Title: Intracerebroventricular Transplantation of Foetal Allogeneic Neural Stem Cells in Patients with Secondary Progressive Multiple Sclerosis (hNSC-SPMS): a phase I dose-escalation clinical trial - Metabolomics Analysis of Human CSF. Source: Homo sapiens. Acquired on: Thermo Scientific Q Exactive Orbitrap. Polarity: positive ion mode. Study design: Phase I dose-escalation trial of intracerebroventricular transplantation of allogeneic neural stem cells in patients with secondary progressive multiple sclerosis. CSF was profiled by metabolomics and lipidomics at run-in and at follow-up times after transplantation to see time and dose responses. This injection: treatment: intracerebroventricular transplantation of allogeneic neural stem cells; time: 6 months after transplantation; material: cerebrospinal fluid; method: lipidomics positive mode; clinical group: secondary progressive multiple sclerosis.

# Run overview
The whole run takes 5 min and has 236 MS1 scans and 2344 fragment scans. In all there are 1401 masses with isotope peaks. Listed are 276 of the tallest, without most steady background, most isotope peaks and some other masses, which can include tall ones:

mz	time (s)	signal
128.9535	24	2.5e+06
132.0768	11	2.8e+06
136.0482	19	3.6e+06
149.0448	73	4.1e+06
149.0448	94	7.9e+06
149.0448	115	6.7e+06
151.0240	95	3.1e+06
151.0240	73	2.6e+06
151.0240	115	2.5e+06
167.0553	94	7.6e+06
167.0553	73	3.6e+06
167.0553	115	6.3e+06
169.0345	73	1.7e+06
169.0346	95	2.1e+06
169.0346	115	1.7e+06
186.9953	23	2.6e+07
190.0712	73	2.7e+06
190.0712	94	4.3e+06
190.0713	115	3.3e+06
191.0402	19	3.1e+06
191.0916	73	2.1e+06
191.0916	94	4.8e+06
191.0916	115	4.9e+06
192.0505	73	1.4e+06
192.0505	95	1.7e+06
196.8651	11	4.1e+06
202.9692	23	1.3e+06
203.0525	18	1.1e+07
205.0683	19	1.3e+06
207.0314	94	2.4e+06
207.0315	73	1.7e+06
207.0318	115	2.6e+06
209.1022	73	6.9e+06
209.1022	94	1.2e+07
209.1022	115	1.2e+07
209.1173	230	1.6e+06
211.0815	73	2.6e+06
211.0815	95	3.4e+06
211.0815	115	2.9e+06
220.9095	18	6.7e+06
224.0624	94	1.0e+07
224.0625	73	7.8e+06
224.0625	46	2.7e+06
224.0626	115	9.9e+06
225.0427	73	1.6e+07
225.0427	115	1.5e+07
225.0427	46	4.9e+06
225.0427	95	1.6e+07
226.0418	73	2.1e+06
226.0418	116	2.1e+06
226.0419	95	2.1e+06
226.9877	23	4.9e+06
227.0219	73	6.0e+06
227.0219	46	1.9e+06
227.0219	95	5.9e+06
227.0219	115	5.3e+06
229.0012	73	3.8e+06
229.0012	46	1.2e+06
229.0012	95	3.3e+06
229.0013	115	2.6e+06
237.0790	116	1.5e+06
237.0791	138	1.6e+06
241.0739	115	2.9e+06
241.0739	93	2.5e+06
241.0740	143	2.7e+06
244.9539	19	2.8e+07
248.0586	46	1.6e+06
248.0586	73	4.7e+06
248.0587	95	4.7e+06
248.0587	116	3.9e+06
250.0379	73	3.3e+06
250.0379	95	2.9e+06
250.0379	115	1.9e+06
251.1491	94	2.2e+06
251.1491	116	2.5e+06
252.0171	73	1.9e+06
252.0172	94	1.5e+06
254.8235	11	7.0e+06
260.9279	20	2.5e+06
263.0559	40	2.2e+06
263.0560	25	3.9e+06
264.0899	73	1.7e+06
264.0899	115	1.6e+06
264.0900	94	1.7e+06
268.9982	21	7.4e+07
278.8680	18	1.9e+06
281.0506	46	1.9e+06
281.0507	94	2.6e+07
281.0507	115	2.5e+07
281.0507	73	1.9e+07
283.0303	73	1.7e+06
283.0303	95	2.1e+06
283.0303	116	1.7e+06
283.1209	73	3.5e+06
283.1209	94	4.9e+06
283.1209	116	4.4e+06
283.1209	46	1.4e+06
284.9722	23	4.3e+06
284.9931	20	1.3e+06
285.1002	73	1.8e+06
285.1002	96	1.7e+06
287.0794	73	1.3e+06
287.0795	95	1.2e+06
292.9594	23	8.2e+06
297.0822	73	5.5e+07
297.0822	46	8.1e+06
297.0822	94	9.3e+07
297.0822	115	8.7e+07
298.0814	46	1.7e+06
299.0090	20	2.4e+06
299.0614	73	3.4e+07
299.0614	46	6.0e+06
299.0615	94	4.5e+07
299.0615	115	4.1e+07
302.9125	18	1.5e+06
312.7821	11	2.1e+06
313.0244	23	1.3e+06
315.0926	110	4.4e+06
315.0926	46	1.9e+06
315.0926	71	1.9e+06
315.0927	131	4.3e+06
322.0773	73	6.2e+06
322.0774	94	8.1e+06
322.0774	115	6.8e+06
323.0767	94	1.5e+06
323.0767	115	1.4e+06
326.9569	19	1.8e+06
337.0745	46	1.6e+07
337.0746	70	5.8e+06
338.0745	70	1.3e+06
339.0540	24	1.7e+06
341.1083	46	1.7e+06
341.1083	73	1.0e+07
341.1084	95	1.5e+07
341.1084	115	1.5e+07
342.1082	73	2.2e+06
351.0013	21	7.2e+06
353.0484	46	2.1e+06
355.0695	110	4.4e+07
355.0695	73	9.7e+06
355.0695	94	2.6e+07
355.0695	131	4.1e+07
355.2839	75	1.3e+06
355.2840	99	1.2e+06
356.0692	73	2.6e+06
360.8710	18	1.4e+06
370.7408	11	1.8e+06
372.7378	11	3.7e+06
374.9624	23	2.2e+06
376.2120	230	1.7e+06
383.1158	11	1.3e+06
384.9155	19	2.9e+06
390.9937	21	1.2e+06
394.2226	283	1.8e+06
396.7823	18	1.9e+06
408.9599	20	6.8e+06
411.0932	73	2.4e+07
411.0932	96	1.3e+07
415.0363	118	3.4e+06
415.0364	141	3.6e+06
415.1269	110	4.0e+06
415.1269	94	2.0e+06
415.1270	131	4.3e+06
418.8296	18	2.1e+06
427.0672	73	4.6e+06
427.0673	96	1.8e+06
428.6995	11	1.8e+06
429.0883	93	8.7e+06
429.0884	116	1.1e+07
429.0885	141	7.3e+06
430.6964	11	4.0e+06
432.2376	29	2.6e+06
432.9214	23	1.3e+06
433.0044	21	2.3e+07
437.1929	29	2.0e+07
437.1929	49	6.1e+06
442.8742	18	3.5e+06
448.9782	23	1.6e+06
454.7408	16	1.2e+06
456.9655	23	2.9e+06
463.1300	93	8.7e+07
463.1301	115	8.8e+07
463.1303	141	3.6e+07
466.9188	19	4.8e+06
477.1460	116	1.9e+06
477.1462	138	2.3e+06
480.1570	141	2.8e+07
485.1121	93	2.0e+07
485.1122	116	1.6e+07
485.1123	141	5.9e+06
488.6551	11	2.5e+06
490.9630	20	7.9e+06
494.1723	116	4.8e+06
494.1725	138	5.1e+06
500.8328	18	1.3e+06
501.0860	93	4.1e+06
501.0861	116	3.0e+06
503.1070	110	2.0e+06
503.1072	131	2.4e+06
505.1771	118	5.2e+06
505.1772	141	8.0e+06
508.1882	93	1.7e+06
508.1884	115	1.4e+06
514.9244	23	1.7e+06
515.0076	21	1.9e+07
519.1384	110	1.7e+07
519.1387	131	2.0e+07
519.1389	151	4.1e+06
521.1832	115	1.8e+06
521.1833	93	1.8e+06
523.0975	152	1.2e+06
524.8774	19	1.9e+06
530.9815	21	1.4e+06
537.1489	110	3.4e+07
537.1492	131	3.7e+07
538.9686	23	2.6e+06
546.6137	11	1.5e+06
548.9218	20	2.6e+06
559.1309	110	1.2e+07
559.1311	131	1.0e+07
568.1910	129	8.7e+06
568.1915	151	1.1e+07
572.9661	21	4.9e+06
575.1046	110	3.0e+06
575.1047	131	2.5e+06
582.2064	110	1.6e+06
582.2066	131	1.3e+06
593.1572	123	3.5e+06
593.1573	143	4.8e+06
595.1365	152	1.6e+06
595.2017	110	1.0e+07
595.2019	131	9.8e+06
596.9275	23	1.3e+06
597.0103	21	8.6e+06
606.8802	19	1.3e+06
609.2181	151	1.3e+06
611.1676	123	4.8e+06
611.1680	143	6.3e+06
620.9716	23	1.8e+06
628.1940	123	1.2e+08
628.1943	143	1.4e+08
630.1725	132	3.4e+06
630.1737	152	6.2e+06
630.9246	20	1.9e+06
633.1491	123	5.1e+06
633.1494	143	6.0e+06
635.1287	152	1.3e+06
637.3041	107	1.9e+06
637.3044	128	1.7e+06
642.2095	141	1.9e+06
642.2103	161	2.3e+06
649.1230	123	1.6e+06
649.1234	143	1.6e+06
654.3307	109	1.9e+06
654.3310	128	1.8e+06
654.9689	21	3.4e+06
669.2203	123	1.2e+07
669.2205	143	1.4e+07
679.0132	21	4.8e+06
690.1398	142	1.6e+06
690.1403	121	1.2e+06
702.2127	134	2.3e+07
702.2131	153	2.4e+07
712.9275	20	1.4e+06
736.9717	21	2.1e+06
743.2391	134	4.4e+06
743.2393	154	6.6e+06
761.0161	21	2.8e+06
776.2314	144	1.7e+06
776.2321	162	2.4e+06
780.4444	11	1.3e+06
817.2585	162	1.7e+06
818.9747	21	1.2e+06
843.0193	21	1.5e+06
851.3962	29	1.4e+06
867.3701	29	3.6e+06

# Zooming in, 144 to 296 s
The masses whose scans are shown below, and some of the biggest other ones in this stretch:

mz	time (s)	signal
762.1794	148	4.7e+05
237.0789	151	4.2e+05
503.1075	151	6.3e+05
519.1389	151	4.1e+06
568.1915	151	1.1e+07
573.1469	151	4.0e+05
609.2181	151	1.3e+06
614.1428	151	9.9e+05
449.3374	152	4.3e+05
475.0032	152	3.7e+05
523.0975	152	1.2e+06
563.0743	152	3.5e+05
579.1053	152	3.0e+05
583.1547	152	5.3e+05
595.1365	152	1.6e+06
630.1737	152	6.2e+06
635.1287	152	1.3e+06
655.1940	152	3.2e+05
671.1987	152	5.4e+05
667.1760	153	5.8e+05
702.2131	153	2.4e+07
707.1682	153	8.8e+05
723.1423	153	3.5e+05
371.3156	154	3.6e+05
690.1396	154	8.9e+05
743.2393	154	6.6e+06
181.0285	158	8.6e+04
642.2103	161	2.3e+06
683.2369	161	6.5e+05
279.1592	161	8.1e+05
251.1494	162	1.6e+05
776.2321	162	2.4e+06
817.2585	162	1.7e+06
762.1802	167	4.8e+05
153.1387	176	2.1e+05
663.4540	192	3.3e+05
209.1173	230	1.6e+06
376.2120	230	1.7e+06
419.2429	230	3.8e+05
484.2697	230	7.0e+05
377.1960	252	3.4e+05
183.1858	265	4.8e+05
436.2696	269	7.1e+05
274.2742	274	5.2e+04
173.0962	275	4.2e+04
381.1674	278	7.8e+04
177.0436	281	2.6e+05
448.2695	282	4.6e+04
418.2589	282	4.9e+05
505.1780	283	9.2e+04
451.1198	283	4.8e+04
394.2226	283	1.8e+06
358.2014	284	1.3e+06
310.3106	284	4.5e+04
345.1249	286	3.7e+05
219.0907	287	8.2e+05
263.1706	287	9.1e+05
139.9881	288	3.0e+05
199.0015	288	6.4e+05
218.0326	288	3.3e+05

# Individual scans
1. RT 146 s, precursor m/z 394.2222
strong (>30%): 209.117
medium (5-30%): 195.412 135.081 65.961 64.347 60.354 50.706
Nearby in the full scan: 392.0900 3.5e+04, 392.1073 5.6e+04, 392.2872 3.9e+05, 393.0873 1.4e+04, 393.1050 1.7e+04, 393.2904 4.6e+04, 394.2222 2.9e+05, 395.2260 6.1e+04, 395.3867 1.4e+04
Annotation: [M+NH4]+ of C21H28O6, probably Bisphenol A bis(2,3-dihydroxypropyl) ether, CC(C)(c1ccc(OCC(O)CO)cc1)c1ccc(OCC(O)CO)cc1. Estimated probability 0.81.
Peak assignments:
135.081: C9H11O+
209.117: C12H17O3+ (piece *C(C)(C)c1ccc(OCC(O)CO)cc1)
Ranked candidates for C21H28O6 [M+NH4]+:
Bisphenol A bis(2,3-dihydroxypropyl) ether, CC(C)(c1ccc(OCC(O)CO)cc1)c1ccc(OCC(O)CO)cc1: 81%
other: 19%

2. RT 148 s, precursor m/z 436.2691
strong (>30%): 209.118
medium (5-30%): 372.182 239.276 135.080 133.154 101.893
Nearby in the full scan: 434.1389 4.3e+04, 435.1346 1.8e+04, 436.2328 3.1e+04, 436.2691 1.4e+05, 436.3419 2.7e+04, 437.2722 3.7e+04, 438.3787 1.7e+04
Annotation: Tentative composition C24H38NO6+. Estimated probability 0.51.
Peak assignments:
135.080: C9H11O+
209.118: C12H17O3+

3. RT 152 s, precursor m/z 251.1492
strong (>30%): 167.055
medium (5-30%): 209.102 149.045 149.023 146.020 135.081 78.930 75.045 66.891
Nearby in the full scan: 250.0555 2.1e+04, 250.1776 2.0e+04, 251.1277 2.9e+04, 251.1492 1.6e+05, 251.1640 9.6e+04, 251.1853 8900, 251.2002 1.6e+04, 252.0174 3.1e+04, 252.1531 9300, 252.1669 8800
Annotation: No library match. No confident formula. The spectrum may be mixed.

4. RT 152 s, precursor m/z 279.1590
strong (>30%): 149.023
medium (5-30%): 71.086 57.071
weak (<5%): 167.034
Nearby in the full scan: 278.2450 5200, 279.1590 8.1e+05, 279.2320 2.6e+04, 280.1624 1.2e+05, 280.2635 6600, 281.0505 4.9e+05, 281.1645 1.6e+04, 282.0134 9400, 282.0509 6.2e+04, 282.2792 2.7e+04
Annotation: Tentatively MEHP, CCCCC(CC)COC(=O)c1ccccc1C(=O)O or a related isomer (C16H22O4, [M+H]+). Estimated probability 0.66.
Peak assignments:
57.071: C4H9+
71.086: C5H11+
149.023: C8H5O3+
Ranked candidates for C16H22O4 [M+H]+:
MEHP, CCCCC(CC)COC(=O)c1ccccc1C(=O)O: 42%
Octyl hydrogen phthalate, CCCCCCCCOC(=O)c1ccccc1C(=O)O: 4%
other: 54%

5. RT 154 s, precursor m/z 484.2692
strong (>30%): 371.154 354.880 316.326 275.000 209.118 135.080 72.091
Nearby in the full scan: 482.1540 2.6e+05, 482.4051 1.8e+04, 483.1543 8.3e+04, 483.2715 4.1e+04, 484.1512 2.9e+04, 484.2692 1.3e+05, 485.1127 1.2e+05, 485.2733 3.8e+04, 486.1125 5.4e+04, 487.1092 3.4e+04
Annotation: Ion formula C28H38NO6+; adduct and structure open. A better scan would help confirm this. Much of the strong signal is not assigned to this ion.

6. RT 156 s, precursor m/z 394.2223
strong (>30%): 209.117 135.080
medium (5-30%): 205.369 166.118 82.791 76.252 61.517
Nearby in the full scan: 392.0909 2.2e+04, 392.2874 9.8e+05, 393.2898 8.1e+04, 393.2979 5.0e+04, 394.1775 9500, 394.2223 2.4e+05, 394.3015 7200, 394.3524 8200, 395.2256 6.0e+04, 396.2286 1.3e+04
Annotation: [M+NH4]+ of C21H28O6, probably Bisphenol A bis(2,3-dihydroxypropyl) ether, CC(C)(c1ccc(OCC(O)CO)cc1)c1ccc(OCC(O)CO)cc1. Estimated probability 0.81.
Peak assignments:
135.080: C9H11O+
209.117: C12H17O3+ (piece *C(C)(C)c1ccc(OCC(O)CO)cc1)
Ranked candidates for C21H28O6 [M+NH4]+:
Bisphenol A bis(2,3-dihydroxypropyl) ether, CC(C)(c1ccc(OCC(O)CO)cc1)c1ccc(OCC(O)CO)cc1: 81%
other: 19%

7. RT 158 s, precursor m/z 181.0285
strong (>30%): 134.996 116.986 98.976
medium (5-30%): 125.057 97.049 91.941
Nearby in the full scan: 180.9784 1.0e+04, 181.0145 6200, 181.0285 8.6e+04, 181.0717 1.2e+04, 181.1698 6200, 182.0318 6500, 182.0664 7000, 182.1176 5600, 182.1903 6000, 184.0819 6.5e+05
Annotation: Reads as inorganic or metal-containing ion. Estimated probability 0.80.

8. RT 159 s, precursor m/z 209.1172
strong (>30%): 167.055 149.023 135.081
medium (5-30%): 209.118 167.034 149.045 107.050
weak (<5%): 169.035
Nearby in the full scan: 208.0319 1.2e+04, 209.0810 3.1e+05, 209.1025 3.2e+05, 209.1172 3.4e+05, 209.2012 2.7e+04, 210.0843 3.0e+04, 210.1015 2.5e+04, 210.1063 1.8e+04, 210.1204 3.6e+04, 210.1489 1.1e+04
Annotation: Tentative composition C12H17O3+. May be an in-source fragment. Much of the strong signal is not assigned to this ion. The spectrum may be mixed.

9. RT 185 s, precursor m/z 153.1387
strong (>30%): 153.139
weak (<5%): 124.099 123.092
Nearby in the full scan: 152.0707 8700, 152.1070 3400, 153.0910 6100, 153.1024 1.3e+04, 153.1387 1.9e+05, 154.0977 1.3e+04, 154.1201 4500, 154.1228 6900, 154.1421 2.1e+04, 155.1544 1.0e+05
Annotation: Ion formula C9H17N2+; adduct and structure open. Estimated probability 0.99.
Peak assignments:
123.092: C7H11N2+ loss of C2H6
153.139: C9H17N2+ precursor

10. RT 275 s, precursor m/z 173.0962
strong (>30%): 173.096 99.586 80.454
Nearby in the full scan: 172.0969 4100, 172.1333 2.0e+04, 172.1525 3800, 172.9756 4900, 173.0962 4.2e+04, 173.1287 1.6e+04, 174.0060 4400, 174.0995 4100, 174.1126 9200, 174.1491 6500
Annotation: Tentative composition C12H13O+. May be an in-source fragment.

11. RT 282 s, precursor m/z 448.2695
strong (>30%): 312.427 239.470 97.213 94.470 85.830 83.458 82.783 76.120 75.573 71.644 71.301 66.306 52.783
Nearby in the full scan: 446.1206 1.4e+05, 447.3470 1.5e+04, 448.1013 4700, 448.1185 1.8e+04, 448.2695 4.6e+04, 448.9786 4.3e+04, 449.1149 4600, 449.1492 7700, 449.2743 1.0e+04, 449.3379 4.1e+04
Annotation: Tentative composition C25H38NO6+. A better scan would help confirm this. Much of the strong signal is not assigned to this ion.

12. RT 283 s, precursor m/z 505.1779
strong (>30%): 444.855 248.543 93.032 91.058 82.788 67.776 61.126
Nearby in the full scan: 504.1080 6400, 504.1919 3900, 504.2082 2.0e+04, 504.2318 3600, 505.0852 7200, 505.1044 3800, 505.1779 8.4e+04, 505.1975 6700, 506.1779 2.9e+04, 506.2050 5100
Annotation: Reads as siloxane background ion. A better scan would help confirm this. Estimated probability 0.93.

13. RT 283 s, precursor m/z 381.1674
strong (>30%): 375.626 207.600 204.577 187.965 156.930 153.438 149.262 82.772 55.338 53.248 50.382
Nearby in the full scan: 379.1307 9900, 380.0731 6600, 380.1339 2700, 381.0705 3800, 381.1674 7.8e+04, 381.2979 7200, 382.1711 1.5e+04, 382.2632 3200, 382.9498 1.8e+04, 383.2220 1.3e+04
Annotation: Ion formula C21H26NaO5+; adduct and structure open. This ion alone may not settle the call. Much of the strong signal is not assigned to this ion.

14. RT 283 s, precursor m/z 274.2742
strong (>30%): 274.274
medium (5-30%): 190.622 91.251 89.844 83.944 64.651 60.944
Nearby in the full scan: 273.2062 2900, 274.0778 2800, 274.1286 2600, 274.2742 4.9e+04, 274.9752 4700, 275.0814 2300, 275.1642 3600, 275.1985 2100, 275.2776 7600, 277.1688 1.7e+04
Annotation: Tentative composition C16H36NO2+. A better scan would help confirm this. Much of the strong signal is not assigned to this ion.

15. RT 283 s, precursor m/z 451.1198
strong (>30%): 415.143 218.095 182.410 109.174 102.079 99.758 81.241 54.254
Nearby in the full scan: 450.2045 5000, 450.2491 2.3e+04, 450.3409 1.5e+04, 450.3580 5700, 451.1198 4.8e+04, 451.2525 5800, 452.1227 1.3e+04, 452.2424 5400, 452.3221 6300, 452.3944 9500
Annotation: Tentative composition C20H30KO5P2+. A better scan would help confirm this. Much of the strong signal is not assigned to this ion.

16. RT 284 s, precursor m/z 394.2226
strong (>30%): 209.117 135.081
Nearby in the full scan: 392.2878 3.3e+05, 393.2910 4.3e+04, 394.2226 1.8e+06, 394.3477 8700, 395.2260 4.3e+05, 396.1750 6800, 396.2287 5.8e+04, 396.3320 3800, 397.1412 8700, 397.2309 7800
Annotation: [M+NH4]+ of C21H28O6, probably Bisphenol A bis(2,3-dihydroxypropyl) ether, CC(C)(c1ccc(OCC(O)CO)cc1)c1ccc(OCC(O)CO)cc1. Estimated probability 0.84.
Peak assignments:
135.081: C9H11O+
209.117: C12H17O3+ (piece *C(C)(C)c1ccc(OCC(O)CO)cc1)
Ranked candidates for C21H28O6 [M+NH4]+:
Bisphenol A bis(2,3-dihydroxypropyl) ether, CC(C)(c1ccc(OCC(O)CO)cc1)c1ccc(OCC(O)CO)cc1: 84%
other: 16%

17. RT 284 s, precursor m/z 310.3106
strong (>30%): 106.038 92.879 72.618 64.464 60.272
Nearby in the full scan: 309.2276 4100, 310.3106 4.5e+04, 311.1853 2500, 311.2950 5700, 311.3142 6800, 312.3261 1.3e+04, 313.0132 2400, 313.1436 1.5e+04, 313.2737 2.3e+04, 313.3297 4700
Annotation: Tentative composition C20H40NO+. A better scan would help confirm this. Much of the strong signal is not assigned to this ion.

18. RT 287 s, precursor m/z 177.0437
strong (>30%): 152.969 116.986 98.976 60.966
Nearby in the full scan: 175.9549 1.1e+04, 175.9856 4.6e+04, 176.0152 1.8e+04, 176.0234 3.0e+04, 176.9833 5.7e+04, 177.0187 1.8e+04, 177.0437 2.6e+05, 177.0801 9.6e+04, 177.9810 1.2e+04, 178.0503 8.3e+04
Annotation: Reads as calcium adduct ion (CaC5H13O4+). A better scan would help confirm this. Estimated probability 0.94.

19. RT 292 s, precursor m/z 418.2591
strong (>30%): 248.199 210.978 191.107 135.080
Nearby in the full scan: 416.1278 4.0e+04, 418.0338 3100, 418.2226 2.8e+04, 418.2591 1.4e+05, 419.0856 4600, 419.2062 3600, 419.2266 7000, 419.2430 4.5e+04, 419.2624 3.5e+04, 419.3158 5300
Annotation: Likely formula C24H32O5 ([M+NH4]+, ion C24H36NO5+). Estimated probability 0.92. Class: Benzene and substituted derivatives. A better scan would help confirm this.
Peak assignments:
135.080: C9H11O+
191.107: C12H15O2+
Ranked candidates for C24H32O5 [M+NH4]+:
CCCOCC(O)COc1ccc(C(C)(C)c2ccc(OCC3CO3)cc2)cc1: 24%
CC(C)OCC(O)COc1ccc(C(C)(C)c2ccc(OCC3CO3)cc2)cc1 (in silico): 14%
other: 62%

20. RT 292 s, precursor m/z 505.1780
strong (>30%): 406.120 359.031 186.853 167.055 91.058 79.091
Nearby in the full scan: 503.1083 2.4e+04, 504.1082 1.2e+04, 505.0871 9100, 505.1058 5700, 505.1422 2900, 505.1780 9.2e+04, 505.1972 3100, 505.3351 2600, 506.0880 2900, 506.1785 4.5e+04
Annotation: Reads as siloxane background ion. Estimated probability 0.95.

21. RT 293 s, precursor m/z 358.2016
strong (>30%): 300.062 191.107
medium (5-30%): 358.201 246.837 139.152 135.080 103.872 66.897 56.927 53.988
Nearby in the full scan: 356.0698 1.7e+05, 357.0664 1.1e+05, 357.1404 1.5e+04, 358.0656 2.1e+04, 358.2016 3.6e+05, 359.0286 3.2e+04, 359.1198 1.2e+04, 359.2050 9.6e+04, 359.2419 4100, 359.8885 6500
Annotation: Ion formula C21H28NO4+; adduct and structure open. A better scan would help confirm this.

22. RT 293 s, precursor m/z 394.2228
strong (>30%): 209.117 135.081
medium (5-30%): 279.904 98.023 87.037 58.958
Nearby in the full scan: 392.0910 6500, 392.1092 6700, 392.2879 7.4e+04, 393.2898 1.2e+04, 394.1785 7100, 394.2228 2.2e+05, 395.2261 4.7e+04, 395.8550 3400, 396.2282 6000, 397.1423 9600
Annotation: [M+NH4]+ of C21H28O6, probably Bisphenol A bis(2,3-dihydroxypropyl) ether, CC(C)(c1ccc(OCC(O)CO)cc1)c1ccc(OCC(O)CO)cc1. Estimated probability 0.84.
Peak assignments:
135.081: C9H11O+
209.117: C12H17O3+ (piece *C(C)(C)c1ccc(OCC(O)CO)cc1)
Ranked candidates for C21H28O6 [M+NH4]+:
Bisphenol A bis(2,3-dihydroxypropyl) ether, CC(C)(c1ccc(OCC(O)CO)cc1)c1ccc(OCC(O)CO)cc1: 84%
other: 16%

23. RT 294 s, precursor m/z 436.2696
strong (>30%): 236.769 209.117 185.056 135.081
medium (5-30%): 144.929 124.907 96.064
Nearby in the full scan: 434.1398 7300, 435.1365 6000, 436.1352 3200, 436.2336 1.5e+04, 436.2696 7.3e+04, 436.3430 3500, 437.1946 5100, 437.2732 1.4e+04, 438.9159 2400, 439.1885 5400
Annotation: Tentative composition C24H38NO6+. A better scan would help confirm this.

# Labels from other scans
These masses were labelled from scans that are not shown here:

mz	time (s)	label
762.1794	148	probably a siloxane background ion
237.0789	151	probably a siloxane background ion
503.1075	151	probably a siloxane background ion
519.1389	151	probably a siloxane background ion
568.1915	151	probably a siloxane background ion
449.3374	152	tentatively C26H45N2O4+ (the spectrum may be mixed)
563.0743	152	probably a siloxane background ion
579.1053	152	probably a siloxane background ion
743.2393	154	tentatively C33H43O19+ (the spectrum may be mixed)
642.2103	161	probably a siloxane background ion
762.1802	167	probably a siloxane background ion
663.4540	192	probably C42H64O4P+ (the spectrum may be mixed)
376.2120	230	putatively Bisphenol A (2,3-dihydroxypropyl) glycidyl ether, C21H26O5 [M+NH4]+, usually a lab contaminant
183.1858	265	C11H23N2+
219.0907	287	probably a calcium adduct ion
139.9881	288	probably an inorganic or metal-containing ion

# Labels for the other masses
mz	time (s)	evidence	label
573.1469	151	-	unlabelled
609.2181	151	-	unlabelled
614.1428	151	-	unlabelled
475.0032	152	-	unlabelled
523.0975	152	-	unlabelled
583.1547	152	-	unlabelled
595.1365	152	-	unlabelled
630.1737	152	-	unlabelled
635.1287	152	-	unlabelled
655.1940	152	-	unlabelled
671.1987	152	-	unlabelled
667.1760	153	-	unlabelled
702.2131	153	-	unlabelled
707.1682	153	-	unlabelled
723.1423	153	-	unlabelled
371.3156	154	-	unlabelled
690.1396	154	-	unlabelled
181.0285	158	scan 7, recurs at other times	probably an inorganic or metal-containing ion (perhaps background, or a peak's tail)
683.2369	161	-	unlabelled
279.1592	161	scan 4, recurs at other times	tentatively MEHP or an isomer, C16H22O4 [M+H]+, usually a lab contaminant (perhaps background, or a peak's tail)
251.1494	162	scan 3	unlabelled
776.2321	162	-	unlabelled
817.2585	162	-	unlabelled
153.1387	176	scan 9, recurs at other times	C9H17N2+ (perhaps background, or a peak's tail)
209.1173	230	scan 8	tentatively C12H17O3+ (the spectrum may be mixed)
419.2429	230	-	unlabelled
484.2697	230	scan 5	probably C28H38NO6+ (the spectrum may be mixed)
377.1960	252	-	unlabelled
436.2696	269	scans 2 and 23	tentatively C24H38NO6+
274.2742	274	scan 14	tentatively C16H36NO2+ (the spectrum may be mixed)
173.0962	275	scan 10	tentatively C12H13O+
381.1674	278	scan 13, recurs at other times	probably C21H26NaO5+ (the spectrum may be mixed) (perhaps background, or a peak's tail)
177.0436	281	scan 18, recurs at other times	probably a calcium adduct ion (perhaps background, or a peak's tail)
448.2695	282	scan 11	tentatively C25H38NO6+ (the spectrum may be mixed)
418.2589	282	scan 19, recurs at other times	probably C24H32O5 [M+NH4]+ (perhaps background, or a peak's tail)
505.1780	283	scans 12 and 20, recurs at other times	probably a siloxane background ion (perhaps background, or a peak's tail)
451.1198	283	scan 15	tentatively C20H30KO5P2+ (the spectrum may be mixed)
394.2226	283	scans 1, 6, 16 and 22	likely Bisphenol A bis(2,3-dihydroxypropyl) ether, C21H28O6 [M+NH4]+, usually a lab contaminant
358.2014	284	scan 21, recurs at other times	probably C21H28NO4+ (perhaps background, or a peak's tail)
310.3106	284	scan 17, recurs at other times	tentatively C20H40NO+ (the spectrum may be mixed) (perhaps background, or a peak's tail)
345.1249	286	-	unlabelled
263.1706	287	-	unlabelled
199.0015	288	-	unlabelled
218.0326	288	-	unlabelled